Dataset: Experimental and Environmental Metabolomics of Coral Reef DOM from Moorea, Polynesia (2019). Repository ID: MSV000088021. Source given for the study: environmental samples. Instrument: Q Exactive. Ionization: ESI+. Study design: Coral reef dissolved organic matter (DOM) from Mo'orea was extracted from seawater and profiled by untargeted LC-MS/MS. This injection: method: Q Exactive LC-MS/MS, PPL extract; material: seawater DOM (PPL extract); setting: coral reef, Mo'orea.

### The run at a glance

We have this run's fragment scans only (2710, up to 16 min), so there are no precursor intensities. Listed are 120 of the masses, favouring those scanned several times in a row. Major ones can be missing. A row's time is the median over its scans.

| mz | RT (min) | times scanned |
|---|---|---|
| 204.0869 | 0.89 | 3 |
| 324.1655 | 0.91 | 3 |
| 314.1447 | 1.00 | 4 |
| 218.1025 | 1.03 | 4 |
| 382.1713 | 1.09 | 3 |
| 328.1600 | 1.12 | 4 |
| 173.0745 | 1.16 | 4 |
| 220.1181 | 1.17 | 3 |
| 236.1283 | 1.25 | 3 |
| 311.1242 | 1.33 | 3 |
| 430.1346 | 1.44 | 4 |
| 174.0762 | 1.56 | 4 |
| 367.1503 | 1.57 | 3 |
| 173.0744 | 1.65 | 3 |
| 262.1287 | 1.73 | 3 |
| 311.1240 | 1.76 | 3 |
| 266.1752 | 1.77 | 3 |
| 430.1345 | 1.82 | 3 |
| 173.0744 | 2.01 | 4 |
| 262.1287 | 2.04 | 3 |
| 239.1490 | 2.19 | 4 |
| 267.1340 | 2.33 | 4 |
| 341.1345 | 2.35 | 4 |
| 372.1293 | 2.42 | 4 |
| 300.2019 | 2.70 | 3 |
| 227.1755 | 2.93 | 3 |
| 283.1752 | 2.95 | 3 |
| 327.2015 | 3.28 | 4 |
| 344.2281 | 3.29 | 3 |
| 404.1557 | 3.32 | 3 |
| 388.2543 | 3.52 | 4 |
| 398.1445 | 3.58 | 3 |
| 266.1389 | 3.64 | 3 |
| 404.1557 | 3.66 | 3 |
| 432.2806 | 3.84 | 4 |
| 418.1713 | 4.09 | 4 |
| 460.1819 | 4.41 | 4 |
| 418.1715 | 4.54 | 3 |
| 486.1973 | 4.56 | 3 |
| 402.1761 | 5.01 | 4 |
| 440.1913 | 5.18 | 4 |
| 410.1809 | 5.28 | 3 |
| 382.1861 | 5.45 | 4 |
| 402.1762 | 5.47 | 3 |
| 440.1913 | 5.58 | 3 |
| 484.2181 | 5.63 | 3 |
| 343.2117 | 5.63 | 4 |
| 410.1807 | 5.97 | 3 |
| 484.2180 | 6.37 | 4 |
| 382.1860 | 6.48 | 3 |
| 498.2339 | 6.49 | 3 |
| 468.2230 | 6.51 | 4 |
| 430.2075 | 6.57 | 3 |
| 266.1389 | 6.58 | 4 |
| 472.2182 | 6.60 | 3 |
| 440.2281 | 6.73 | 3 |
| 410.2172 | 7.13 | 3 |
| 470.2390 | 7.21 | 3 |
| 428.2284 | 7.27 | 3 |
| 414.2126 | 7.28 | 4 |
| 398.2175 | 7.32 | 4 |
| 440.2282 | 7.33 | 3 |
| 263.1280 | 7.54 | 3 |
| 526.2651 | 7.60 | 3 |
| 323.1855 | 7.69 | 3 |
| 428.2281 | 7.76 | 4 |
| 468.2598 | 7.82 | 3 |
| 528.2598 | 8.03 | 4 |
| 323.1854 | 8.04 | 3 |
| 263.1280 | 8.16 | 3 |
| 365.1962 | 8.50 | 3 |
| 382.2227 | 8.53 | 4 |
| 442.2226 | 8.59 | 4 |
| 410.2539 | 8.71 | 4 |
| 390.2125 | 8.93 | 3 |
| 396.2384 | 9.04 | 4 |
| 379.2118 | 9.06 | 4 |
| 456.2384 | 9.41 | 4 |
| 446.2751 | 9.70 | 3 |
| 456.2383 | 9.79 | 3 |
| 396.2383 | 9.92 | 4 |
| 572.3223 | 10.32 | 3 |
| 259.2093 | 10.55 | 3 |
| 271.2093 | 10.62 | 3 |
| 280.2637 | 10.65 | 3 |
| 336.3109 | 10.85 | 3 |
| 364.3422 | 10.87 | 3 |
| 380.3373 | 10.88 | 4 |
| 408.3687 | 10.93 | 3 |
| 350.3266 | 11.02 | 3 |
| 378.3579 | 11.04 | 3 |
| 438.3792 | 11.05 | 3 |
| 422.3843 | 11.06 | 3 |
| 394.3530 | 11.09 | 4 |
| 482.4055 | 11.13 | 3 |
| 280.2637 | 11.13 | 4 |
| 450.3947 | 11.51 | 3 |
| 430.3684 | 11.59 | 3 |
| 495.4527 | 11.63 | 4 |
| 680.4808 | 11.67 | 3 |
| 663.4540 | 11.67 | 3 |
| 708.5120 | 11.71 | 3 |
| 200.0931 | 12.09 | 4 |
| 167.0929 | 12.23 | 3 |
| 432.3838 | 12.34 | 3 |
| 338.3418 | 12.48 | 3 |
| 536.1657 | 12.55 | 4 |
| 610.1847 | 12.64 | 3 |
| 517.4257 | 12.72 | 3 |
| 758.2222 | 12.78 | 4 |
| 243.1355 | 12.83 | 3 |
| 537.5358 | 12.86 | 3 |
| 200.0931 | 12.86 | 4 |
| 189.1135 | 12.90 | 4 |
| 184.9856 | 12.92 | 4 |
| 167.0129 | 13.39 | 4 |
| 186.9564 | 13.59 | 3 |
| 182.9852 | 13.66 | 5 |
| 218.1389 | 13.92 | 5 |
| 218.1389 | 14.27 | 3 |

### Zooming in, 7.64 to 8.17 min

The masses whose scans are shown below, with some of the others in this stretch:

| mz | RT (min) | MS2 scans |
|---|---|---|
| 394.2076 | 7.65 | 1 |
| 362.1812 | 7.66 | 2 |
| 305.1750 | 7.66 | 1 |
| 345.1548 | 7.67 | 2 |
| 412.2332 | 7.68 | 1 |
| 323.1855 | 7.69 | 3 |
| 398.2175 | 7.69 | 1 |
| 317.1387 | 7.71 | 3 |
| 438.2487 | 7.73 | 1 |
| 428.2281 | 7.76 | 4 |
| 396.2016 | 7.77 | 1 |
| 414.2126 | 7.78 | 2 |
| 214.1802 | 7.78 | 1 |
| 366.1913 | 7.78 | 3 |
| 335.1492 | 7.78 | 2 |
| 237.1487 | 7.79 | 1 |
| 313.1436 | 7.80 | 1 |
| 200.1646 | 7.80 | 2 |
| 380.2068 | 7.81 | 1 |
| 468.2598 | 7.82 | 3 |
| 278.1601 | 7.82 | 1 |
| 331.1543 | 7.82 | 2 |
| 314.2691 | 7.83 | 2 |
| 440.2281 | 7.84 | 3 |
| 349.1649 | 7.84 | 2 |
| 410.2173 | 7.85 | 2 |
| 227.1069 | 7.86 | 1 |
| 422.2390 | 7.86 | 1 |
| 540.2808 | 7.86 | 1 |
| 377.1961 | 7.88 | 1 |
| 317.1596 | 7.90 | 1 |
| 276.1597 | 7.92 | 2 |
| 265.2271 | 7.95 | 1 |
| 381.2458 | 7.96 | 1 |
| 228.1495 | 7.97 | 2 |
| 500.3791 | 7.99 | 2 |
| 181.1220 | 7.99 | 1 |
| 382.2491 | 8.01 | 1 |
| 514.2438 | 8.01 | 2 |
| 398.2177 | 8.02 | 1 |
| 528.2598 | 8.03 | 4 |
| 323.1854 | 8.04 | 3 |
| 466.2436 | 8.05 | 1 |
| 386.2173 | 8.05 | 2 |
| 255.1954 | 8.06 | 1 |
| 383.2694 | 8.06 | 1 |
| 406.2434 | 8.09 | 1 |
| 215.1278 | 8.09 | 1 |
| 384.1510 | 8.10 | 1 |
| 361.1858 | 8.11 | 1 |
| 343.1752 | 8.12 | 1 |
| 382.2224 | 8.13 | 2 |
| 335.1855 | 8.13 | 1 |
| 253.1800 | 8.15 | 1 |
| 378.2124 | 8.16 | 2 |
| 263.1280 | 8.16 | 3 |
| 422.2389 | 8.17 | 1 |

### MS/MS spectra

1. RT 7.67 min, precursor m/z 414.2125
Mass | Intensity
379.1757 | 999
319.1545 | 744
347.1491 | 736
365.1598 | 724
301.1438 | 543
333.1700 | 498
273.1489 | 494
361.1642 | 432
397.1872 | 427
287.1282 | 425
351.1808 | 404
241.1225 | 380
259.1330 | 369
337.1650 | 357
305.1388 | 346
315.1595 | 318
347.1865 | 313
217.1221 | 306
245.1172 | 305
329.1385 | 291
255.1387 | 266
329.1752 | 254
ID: Likely formula C20H28O8 ([M+NH4]+, ion C20H32NO8+). (p = 0.98).
Fragment ions: 217.1221 C14H17O2+; 255.1387 C17H19O2+; 273.1489 C17H21O3+; 287.1282 C17H19O4+; 301.1438 C18H21O4+; 305.1388 C17H21O5+; 315.1595 C19H23O4+; 319.1545 C18H23O5+; 329.1385 C19H21O5+; 333.1700 C19H25O5+; 337.1650 C18H25O6+; 347.1491 C19H23O6+; 351.1808 C19H27O6+; 361.1642 C20H25O6+; 365.1598 C19H25O7+; 379.1757 C20H27O7+; 397.1872 C20H29O8+

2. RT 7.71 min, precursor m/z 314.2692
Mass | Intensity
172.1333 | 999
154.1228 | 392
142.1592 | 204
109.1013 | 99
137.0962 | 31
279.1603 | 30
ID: Composition C18H36NO3+; not identified further. (p = 0.99).
Fragment ions: 109.1013 C8H13+; 142.1592 C9H20N+; 154.1228 C9H16NO+; 172.1333 C9H18NO2+

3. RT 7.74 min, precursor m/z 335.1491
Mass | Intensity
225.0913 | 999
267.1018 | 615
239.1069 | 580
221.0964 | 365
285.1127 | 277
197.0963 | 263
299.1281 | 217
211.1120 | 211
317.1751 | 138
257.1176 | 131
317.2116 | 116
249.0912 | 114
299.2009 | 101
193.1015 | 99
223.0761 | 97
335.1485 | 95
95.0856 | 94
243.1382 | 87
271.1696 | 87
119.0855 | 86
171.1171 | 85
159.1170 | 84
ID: Composition C18H23O6+; not identified further. (p = 0.99).
Fragment ions: 95.0856 C7H11+; 119.0855 C9H11+; 159.1170 C12H15+; 171.1171 C13H15+; 193.1015 C15H13+; 197.0963 C14H13O+; 211.1120 C15H15O+; 221.0964 C16H13O+; 223.0761 C15H11O2+; 225.0913 C15H13O2+; 239.1069 C16H15O2+; 243.1382 C16H19O2+; 249.0912 C17H13O2+; 257.1176 C16H17O3+; 267.1018 C17H15O3+; 285.1127 C17H17O4+; 299.1281 C18H19O4+; 335.1485 precursor

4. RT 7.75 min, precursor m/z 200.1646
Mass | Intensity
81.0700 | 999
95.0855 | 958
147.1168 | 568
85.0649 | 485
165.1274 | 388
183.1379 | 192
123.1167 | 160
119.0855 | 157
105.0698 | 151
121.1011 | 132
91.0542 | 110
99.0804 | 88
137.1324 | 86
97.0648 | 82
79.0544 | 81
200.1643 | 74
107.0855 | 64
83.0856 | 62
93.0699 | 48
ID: Composition C11H22NO2+; not identified further. (p = 0.96).
Fragment ions: 79.0544 C6H7+; 81.0700 C6H9+; 83.0856 C6H11+; 85.0649 C5H9O+; 91.0542 C7H7+; 93.0699 C7H9+; 95.0855 C7H11+; 97.0648 C6H9O+; 99.0804 C6H11O+; 105.0698 C8H9+; 107.0855 C8H11+; 119.0855 C9H11+; 121.1011 C9H13+; 123.1167 C9H15+; 137.1324 C10H17+; 147.1168 C11H15+; 165.1274 C11H17O+; 183.1379 C11H19O2+; 200.1643 precursor

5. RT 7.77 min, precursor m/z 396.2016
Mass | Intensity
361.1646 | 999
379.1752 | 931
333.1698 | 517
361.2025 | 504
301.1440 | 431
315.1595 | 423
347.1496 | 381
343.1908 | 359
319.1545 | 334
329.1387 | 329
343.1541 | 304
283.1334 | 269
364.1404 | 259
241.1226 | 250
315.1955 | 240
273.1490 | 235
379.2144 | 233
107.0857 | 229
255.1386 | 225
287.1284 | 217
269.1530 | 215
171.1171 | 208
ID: Likely formula C20H26O7 ([M+NH4]+, ion C20H30NO7+). (p = 0.97).
Fragment ions: 107.0857 C8H11+; 171.1171 C13H15+; 255.1386 C17H19O2+; 269.1530 C18H21O2+; 273.1490 C17H21O3+; 283.1334 C18H19O3+; 287.1284 C17H19O4+; 301.1440 C18H21O4+; 315.1595 C19H23O4+; 319.1545 C18H23O5+; 329.1387 C19H21O5+; 333.1698 C19H25O5+; 343.1541 C20H23O5+; 347.1496 C19H23O6+; 361.1646 C20H25O6+; 379.1752 C20H27O7+

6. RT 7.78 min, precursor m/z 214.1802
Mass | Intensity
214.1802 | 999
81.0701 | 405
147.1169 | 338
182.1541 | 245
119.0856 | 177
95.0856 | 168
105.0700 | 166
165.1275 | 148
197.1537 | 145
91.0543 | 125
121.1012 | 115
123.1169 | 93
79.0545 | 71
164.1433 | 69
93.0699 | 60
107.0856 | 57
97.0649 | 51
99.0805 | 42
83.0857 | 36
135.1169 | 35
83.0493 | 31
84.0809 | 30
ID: Composition C12H24NO2+; not identified further. (p = 1.00).
Fragment ions: 79.0545 C6H7+; 81.0701 C6H9+; 83.0493 C5H7O+; 83.0857 C6H11+; 84.0809 C5H10N+; 91.0543 C7H7+; 93.0699 C7H9+; 95.0856 C7H11+; 97.0649 C6H9O+; 99.0805 C6H11O+; 105.0700 C8H9+; 107.0856 C8H11+; 119.0856 C9H11+; 121.1012 C9H13+; 123.1169 C9H15+; 135.1169 C10H15+; 147.1169 C11H15+; 164.1433 C11H18N+; 165.1275 C11H17O+; 182.1541 C11H20NO+; 197.1537 C12H21O2+; 214.1802 precursor

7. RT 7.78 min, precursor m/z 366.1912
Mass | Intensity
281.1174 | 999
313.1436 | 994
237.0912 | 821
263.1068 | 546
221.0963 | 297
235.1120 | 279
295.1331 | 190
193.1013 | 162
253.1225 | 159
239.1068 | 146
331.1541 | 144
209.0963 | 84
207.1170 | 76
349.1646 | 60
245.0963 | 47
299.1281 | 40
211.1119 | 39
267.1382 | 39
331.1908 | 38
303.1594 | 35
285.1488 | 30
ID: Likely formula C19H24O6 ([M+NH4]+, ion C19H28NO6+). (p = 0.95).
Fragment ions: 193.1013 C15H13+; 207.1170 C16H15+; 221.0963 C16H13O+; 235.1120 C17H15O+; 237.0912 C16H13O2+; 239.1068 C16H15O2+; 253.1225 C17H17O2+; 263.1068 C18H15O2+; 281.1174 C18H17O3+; 295.1331 C19H19O3+; 299.1281 C18H19O4+; 313.1436 C19H21O4+; 331.1541 C19H23O5+; 349.1646 C19H25O6+

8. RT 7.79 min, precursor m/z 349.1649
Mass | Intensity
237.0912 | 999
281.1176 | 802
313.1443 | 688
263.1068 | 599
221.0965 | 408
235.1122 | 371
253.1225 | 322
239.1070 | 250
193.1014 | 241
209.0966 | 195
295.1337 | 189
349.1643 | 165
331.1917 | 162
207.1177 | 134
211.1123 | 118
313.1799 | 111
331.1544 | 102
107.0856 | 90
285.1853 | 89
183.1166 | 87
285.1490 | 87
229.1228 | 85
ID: Elutes with scan 7, and together they fit one molecule, C19H24O6, as [M+NH4]+ there and [M+H]+ here. That would make the ion C19H25O6+.
Fragment ions: 107.0856 C8H11+; 183.1166 C14H15+; 207.1177 C16H15+; 211.1123 C15H15O+; 221.0965 C16H13O+; 229.1228 C15H17O2+; 235.1122 C17H15O+; 237.0912 C16H13O2+; 239.1070 C16H15O2+; 253.1225 C17H17O2+; 263.1068 C18H15O2+; 281.1176 C18H17O3+; 285.1490 C18H21O3+; 295.1337 C19H19O3+; 313.1443 C19H21O4+; 331.1544 C19H23O5+; 349.1643 precursor

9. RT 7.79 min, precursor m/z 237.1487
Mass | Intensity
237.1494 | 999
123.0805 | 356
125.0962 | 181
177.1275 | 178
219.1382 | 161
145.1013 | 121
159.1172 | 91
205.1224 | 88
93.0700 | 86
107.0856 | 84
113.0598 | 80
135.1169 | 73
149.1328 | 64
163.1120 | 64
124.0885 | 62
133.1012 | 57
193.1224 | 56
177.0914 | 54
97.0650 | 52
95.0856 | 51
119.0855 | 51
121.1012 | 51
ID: Likely formula C14H20O3 ([M+H]+, ion C14H21O3+). (p = 0.98).
Fragment ions: 93.0700 C7H9+; 95.0856 C7H11+; 97.0650 C6H9O+; 107.0856 C8H11+; 113.0598 C6H9O2+; 119.0855 C9H11+; 121.1012 C9H13+; 123.0805 C8H11O+; 125.0962 C8H13O+; 133.1012 C10H13+; 135.1169 C10H15+; 145.1013 C11H13+; 149.1328 C11H17+; 159.1172 C12H15+; 163.1120 C11H15O+; 177.0914 C11H13O2+; 177.1275 C12H17O+; 193.1224 C12H17O2+; 205.1224 C13H17O2+; 219.1382 C14H19O2+; 237.1494 precursor

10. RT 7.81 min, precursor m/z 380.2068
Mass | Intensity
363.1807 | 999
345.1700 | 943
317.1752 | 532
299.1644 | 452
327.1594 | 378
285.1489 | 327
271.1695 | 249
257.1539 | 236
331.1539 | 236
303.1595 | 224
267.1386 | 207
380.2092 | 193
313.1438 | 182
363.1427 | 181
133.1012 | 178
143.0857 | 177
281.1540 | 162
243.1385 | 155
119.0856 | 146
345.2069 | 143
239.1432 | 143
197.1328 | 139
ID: Likely formula C20H26O6 ([M+NH4]+, ion C20H30NO6+). (p = 0.98).
Fragment ions: 119.0856 C9H11+; 133.1012 C10H13+; 143.0857 C11H11+; 197.1328 C15H17+; 239.1432 C17H19O+; 243.1385 C16H19O2+; 257.1539 C17H21O2+; 267.1386 C18H19O2+; 271.1695 C18H23O2+; 281.1540 C19H21O2+; 285.1489 C18H21O3+; 299.1644 C19H23O3+; 303.1595 C18H23O4+; 313.1438 C19H21O4+; 317.1752 C19H25O4+; 327.1594 C20H23O4+; 331.1539 C19H23O5+; 345.1700 C20H25O5+; 363.1807 C20H27O6+; 380.2092 precursor

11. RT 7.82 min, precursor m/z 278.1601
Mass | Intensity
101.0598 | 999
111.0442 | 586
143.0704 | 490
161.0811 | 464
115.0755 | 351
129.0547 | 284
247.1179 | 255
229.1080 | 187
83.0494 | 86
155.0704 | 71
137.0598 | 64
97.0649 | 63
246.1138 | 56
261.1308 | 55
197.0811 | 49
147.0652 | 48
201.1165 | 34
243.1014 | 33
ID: Likely formula C12H20O6 ([M+NH4]+, ion C12H24NO6+). (p = 0.98).
Ranked candidates for C12H20O6 [M+NH4]+: O=C(O)CCCCCC(=O)OCCCCC(=O)O (in silico): 0.10; 6-(5-carboxypentoxy)-6-oxohexanoic acid, O=C(O)CCCCCOC(=O)CCCCC(=O)O: 0.05; something else: 0.85
Fragment ions: 83.0494 C5H7O+; 97.0649 C6H9O+; 101.0598 C5H9O2+; 111.0442 C6H7O2+; 115.0755 C6H11O2+; 129.0547 C6H9O3+; 137.0598 C8H9O2+; 143.0704 C7H11O3+; 147.0652 C6H11O4+; 161.0811 C7H13O4+; 197.0811 C10H13O4+; 229.1080 C11H17O5+; 247.1179 C11H19O6+

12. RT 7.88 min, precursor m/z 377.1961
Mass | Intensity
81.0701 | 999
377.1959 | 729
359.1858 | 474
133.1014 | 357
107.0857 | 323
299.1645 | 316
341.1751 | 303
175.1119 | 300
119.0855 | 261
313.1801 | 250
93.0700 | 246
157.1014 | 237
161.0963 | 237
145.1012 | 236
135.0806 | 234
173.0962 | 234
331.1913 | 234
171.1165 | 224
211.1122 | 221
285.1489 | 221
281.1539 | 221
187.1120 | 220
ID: Composition C21H29O6+; not identified further. Possibly formed in the source. (p = 1.00).
Fragment ions: 81.0701 C6H9+; 93.0700 C7H9+; 107.0857 C8H11+; 119.0855 C9H11+; 133.1014 C10H13+; 135.0806 C9H11O+; 145.1012 C11H13+; 157.1014 C12H13+; 161.0963 C11H13O+; 171.1165 C13H15+; 173.0962 C12H13O+; 175.1119 C12H15O+; 187.1120 C13H15O+; 211.1122 C15H15O+; 281.1539 C19H21O2+; 285.1489 C18H21O3+; 299.1645 C19H23O3+; 313.1801 C20H25O3+; 331.1913 C20H27O4+; 341.1751 C21H25O4+; 359.1858 C21H27O5+; 377.1959 precursor

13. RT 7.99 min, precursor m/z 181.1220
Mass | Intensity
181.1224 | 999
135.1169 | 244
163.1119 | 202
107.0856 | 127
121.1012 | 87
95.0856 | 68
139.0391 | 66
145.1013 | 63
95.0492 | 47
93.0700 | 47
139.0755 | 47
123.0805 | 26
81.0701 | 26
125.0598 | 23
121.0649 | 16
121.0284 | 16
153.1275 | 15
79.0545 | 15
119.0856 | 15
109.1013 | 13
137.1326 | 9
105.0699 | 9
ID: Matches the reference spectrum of Dihydroactinidiolide. Formula C11H16O2, ion [M+H]+, structure CC1(C)CCCC2(C)OC(=O)C=C12. Belongs to Organoheterocyclic compounds > Benzofurans.
Fragment ions: 79.0545 C6H7+; 81.0701 C6H9+; 93.0700 C7H9+; 95.0856 C7H11+; 105.0699 C8H9+; 107.0856 C8H11+; 109.1013 C8H13+; 119.0856 C9H11+; 121.0649 C8H9O+; 121.1012 C9H13+; 123.0805 C8H11O+; 125.0598 C7H9O2+; 135.1169 C10H15+; 137.1326 C10H17+; 139.0755 C8H11O2+; 145.1013 C11H13+; 153.1275 C10H17O+; 163.1119 C11H15O+; 181.1224 precursor

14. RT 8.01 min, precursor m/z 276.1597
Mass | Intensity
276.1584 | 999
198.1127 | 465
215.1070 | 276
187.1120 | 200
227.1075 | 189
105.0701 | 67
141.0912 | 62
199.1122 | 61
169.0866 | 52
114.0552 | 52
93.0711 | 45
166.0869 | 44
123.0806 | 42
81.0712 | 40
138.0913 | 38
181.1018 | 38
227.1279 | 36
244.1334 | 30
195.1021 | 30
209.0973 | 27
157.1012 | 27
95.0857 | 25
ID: Composition C16H22NO3+; not identified further. (p = 0.99).
Fragment ions: 95.0857 C7H11+; 105.0701 C8H9+; 114.0552 C5H8NO2+; 123.0806 C8H11O+; 138.0913 C8H12NO+; 141.0912 C8H13O2+; 157.1012 C12H13+; 166.0869 C9H12NO2+; 169.0866 C9H13O3+; 181.1018 C14H13+; 187.1120 C13H15O+; 195.1021 C11H15O3+; 198.1127 C10H16NO3+; 199.1122 C14H15O+; 209.0973 C15H13O+; 215.1070 C14H15O2+; 227.1075 C15H15O2+; 244.1334 C15H18NO2+; 276.1584 precursor

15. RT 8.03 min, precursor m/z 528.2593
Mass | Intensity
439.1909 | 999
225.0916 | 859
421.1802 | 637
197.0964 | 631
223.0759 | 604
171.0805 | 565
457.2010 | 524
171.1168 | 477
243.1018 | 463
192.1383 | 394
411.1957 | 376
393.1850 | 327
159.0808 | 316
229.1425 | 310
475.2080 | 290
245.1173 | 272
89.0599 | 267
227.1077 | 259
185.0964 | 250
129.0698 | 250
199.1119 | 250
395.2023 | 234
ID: Composition C29H38NO8+; not identified further. (p = 0.95).
Fragment ions: 129.0698 C10H9+; 159.0808 C11H11O+; 171.0805 C12H11O+; 171.1168 C13H15+; 185.0964 C13H13O+; 192.1383 C12H18NO+; 197.0964 C14H13O+; 199.1119 C14H15O+; 223.0759 C15H11O2+; 225.0916 C15H13O2+; 227.1077 C15H15O2+; 243.1018 C15H15O3+; 245.1173 C15H17O3+; 393.1850 C28H25O2+; 411.1957 C28H27O3+; 439.1909 C29H27O4+; 457.2010 C29H29O5+

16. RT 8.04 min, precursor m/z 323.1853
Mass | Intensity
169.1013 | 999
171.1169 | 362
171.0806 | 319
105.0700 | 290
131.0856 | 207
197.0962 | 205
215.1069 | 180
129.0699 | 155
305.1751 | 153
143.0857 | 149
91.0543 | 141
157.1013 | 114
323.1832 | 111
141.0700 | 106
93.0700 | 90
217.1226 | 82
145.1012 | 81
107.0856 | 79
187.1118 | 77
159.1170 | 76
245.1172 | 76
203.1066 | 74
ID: Composition C18H27O5+; not identified further. (p = 1.00).
Fragment ions: 91.0543 C7H7+; 93.0700 C7H9+; 105.0700 C8H9+; 107.0856 C8H11+; 129.0699 C10H9+; 131.0856 C10H11+; 141.0700 C11H9+; 143.0857 C11H11+; 145.1012 C11H13+; 157.1013 C12H13+; 159.1170 C12H15+; 169.1013 C13H13+; 171.0806 C12H11O+; 171.1169 C13H15+; 187.1118 C13H15O+; 203.1066 C13H15O2+; 217.1226 C14H17O2+; 245.1172 C15H17O3+; 305.1751 C18H25O4+; 323.1832 precursor

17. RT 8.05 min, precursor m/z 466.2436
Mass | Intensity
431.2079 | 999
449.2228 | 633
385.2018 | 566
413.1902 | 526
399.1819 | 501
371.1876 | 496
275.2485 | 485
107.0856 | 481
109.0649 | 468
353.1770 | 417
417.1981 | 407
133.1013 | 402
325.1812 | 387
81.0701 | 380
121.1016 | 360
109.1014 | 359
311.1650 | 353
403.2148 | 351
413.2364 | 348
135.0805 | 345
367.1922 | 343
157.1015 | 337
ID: Likely formula C24H32O8 ([M+NH4]+, ion C24H36NO8+). (p = 0.94).
Fragment ions: 81.0701 C6H9+; 107.0856 C8H11+; 109.0649 C7H9O+; 109.1014 C8H13+; 121.1016 C9H13+; 133.1013 C10H13+; 135.0805 C9H11O+; 157.1015 C12H13+; 385.2018 C23H29O5+; 431.2079 C24H31O7+

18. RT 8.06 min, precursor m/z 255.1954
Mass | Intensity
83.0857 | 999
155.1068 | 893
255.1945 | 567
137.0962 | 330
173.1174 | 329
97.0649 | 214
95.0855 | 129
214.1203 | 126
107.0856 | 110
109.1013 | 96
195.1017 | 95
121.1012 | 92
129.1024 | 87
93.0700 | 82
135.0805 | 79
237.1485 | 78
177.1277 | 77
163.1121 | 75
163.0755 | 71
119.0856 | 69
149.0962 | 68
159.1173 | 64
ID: Composition C15H27O3+; not identified further. (p = 1.00).
Fragment ions: 83.0857 C6H11+; 93.0700 C7H9+; 95.0855 C7H11+; 97.0649 C6H9O+; 107.0856 C8H11+; 109.1013 C8H13+; 119.0856 C9H11+; 121.1012 C9H13+; 135.0805 C9H11O+; 137.0962 C9H13O+; 155.1068 C9H15O2+; 159.1173 C12H15+; 173.1174 C9H17O3+; 177.1277 C12H17O+; 255.1945 precursor

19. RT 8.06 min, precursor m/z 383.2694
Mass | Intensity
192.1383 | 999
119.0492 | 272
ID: Composition C24H35N2O2+; not identified further. (p = 0.97).
Fragment ions: 119.0492 C8H7O+; 192.1383 C12H18NO+

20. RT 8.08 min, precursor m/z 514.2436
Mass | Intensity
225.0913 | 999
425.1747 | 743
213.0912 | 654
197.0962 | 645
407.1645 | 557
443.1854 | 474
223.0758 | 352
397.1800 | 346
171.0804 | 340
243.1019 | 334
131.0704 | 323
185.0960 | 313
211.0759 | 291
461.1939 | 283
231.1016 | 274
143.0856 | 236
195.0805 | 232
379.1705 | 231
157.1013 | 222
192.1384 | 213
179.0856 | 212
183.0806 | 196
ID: Composition C28H36NO8+; not identified further. (p = 0.91).
Fragment ions: 131.0704 C6H11O3+; 143.0856 C11H11+; 157.1013 C12H13+; 171.0804 C12H11O+; 179.0856 C14H11+; 183.0806 C13H11O+; 185.0960 C13H13O+; 192.1384 C12H18NO+; 195.0805 C14H11O+; 197.0962 C14H13O+; 211.0759 C14H11O2+; 213.0912 C14H13O2+; 223.0758 C15H11O2+; 225.0913 C15H13O2+; 231.1016 C14H15O3+; 243.1019 C15H15O3+; 379.1705 C27H23O2+; 397.1800 C27H25O3+; 425.1747 C28H25O4+; 443.1854 C28H27O5+

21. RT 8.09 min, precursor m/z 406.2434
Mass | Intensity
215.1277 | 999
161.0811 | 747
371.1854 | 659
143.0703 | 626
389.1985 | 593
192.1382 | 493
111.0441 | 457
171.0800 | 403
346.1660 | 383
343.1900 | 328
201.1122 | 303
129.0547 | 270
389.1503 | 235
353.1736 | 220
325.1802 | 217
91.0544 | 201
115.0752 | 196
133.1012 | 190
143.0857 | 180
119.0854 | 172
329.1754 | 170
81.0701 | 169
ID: Composition C19H36NO8+; not identified further. (p = 0.98).
Fragment ions: 81.0701 C6H9+; 91.0544 C7H7+; 111.0441 C6H7O2+; 115.0752 C6H11O2+; 119.0854 C9H11+; 129.0547 C6H9O3+; 133.1012 C10H13+; 143.0703 C7H11O3+; 143.0857 C11H11+; 161.0811 C7H13O4+; 171.0800 C12H11O+; 192.1382 C12H18NO+; 201.1122 C10H17O4+; 215.1277 C11H19O4+

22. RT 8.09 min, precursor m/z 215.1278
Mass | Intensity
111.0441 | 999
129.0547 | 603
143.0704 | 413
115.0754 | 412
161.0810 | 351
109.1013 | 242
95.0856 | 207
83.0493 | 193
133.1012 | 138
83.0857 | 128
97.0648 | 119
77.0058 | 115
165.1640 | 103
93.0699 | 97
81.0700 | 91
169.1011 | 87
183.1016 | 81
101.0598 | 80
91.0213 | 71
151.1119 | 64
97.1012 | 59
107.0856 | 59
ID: Composition C11H19O4+; not identified further. (p = 1.00).
Fragment ions: 81.0700 C6H9+; 83.0493 C5H7O+; 83.0857 C6H11+; 93.0699 C7H9+; 95.0856 C7H11+; 97.0648 C6H9O+; 97.1012 C7H13+; 101.0598 C5H9O2+; 107.0856 C8H11+; 109.1013 C8H13+; 111.0441 C6H7O2+; 115.0754 C6H11O2+; 129.0547 C6H9O3+; 133.1012 C10H13+; 143.0704 C7H11O3+; 151.1119 C10H15O+; 161.0810 C7H13O4+; 183.1016 C10H15O3+

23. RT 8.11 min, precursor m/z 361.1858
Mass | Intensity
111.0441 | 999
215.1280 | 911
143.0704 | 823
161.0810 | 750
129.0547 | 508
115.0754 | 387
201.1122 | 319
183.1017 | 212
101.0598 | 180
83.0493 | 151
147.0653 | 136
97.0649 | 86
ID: Likely formula C17H28O8 ([M+H]+, ion C17H29O8+). (p = 0.97).
Fragment ions: 83.0493 C5H7O+; 97.0649 C6H9O+; 101.0598 C5H9O2+; 111.0441 C6H7O2+; 115.0754 C6H11O2+; 129.0547 C6H9O3+; 143.0704 C7H11O3+; 147.0653 C6H11O4+; 161.0810 C7H13O4+; 183.1017 C10H15O3+; 201.1122 C10H17O4+; 215.1280 C11H19O4+

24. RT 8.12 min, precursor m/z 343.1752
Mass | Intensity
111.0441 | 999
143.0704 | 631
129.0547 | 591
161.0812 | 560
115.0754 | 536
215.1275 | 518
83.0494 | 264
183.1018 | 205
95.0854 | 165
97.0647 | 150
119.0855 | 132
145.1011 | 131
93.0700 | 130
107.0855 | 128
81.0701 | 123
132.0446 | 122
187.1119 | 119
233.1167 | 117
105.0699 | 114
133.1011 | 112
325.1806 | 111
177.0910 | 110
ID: Elutes with scan 23, and the two masses fit one molecule, C17H28O8, as [M+H]+ there and [M+H-H2O]+ here. So this ion is probably C17H27O7+.
Fragment ions: 81.0701 C6H9+; 83.0494 C5H7O+; 93.0700 C7H9+; 95.0854 C7H11+; 97.0647 C6H9O+; 105.0699 C8H9+; 107.0855 C8H11+; 111.0441 C6H7O2+; 115.0754 C6H11O2+; 119.0855 C9H11+; 129.0547 C6H9O3+; 133.1011 C10H13+; 143.0704 C7H11O3+; 145.1011 C11H13+; 161.0812 C7H13O4+; 177.0910 C11H13O2+; 183.1018 C10H15O3+; 187.1119 C13H15O+; 215.1275 C11H19O4+; 233.1167 C14H17O3+

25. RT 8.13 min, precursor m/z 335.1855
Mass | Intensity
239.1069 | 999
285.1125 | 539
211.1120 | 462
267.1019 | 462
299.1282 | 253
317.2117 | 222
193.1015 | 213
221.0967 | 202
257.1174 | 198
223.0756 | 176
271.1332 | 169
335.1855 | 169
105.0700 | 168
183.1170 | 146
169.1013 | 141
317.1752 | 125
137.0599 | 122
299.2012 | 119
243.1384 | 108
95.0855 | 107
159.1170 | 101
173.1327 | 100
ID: Composition C19H27O5+; not identified further. (p = 0.95).
Fragment ions: 95.0855 C7H11+; 105.0700 C8H9+; 137.0599 C8H9O2+; 159.1170 C12H15+; 169.1013 C13H13+; 173.1327 C13H17+; 183.1170 C14H15+; 221.0967 C16H13O+; 239.1069 C16H15O2+; 243.1384 C16H19O2+; 257.1174 C16H17O3+; 271.1332 C17H19O3+; 317.1752 C19H25O4+; 335.1855 precursor

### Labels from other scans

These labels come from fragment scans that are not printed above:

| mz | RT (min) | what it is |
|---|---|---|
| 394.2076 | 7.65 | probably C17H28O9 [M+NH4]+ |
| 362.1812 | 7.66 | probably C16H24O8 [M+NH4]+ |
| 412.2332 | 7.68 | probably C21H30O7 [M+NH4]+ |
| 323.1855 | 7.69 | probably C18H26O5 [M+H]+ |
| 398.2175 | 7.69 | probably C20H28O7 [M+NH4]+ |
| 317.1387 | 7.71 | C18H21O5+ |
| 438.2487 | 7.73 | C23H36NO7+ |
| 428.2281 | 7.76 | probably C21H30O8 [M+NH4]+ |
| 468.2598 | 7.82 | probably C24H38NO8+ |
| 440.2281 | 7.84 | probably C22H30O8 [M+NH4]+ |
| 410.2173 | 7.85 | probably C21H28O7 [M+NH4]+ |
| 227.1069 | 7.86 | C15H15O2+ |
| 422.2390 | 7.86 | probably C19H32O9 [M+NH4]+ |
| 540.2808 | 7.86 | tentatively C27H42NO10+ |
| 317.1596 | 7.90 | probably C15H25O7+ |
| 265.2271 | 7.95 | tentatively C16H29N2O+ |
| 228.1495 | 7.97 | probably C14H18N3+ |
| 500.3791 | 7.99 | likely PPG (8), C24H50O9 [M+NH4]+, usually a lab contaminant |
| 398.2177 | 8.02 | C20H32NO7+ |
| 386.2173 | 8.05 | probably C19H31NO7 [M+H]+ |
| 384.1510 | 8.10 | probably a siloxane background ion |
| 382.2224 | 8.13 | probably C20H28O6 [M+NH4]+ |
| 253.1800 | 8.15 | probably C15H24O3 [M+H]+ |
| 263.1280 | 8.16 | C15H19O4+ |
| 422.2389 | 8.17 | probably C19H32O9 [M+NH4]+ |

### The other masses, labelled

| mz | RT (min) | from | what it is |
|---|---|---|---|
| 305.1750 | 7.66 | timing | probably [M+H-H2O]+ of the molecule that gives 323.1855 (C18H26O5) |
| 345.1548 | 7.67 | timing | probably [M+H]+ of the molecule that gives 362.1812 (C16H24O8) |
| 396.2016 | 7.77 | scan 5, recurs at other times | probably C20H26O7 [M+NH4]+ (perhaps background, or a peak's tail) |
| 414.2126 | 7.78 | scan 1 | probably C20H28O8 [M+NH4]+ |
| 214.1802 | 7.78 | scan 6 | C12H24NO2+ |
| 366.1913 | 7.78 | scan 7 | probably C19H24O6 [M+NH4]+ |
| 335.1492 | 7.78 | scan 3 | C18H23O6+ |
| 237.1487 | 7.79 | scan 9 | probably C14H20O3 [M+H]+ |
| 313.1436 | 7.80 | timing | probably [M+H-2H2O]+ of the molecule that gives 366.1913 (C19H24O6) |
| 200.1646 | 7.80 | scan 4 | C11H22NO2+ |
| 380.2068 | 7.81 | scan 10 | probably C20H26O6 [M+NH4]+ |
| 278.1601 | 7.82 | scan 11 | probably C12H20O6 [M+NH4]+ |
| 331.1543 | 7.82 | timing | probably [M+H-H2O]+ of the molecule that gives 366.1913 (C19H24O6) |
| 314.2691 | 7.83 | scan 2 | C18H36NO3+ |
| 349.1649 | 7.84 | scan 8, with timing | probably [M+H]+ of the molecule that gives 366.1913 (C19H24O6) |
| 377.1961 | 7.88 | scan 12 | C21H29O6+ |
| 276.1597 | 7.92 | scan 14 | C16H22NO3+ |
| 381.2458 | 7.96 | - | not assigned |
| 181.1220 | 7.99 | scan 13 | putatively Dihydroactinidiolide, C11H16O2 [M+H]+ |
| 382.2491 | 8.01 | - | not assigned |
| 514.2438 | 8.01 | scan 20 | C28H36NO8+ |
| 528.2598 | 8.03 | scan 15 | C29H38NO8+ |
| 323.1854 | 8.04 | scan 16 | C18H27O5+ |
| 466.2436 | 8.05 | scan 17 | probably C24H32O8 [M+NH4]+ |
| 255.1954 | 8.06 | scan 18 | C15H27O3+ |
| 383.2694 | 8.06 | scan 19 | C24H35N2O2+ |
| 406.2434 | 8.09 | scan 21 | C19H36NO8+ |
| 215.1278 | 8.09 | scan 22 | C11H19O4+ |
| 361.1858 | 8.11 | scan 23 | probably C17H28O8 [M+H]+ |
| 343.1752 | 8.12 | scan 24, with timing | probably [M+H-H2O]+ of the molecule that gives 361.1858 (C17H28O8) |
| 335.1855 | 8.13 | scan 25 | C19H27O5+ |
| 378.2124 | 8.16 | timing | probably [M+NH4]+ of the molecule that gives 361.1858 (C17H28O8) |

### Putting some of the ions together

- At 7.66 min, 2 masses probably come from one molecule, C16H24O8: 362.1812 [M+NH4]+ and 345.1548 [M+H]+.
- At 7.69 min, 2 masses probably come from one molecule, C18H26O5: 323.1855 [M+H]+ and 305.1750 [M+H-H2O]+.
- At 7.78 min, 4 masses probably come from one molecule, C19H24O6: 366.1913 [M+NH4]+, 349.1649 [M+H]+, 331.1543 [M+H-H2O]+ and 313.1436 [M+H-2H2O]+.
- At 8.11 min, 3 masses probably come from one molecule, C17H28O8: 361.1858 [M+H]+, 378.2124 [M+NH4]+ and 343.1752 [M+H-H2O]+.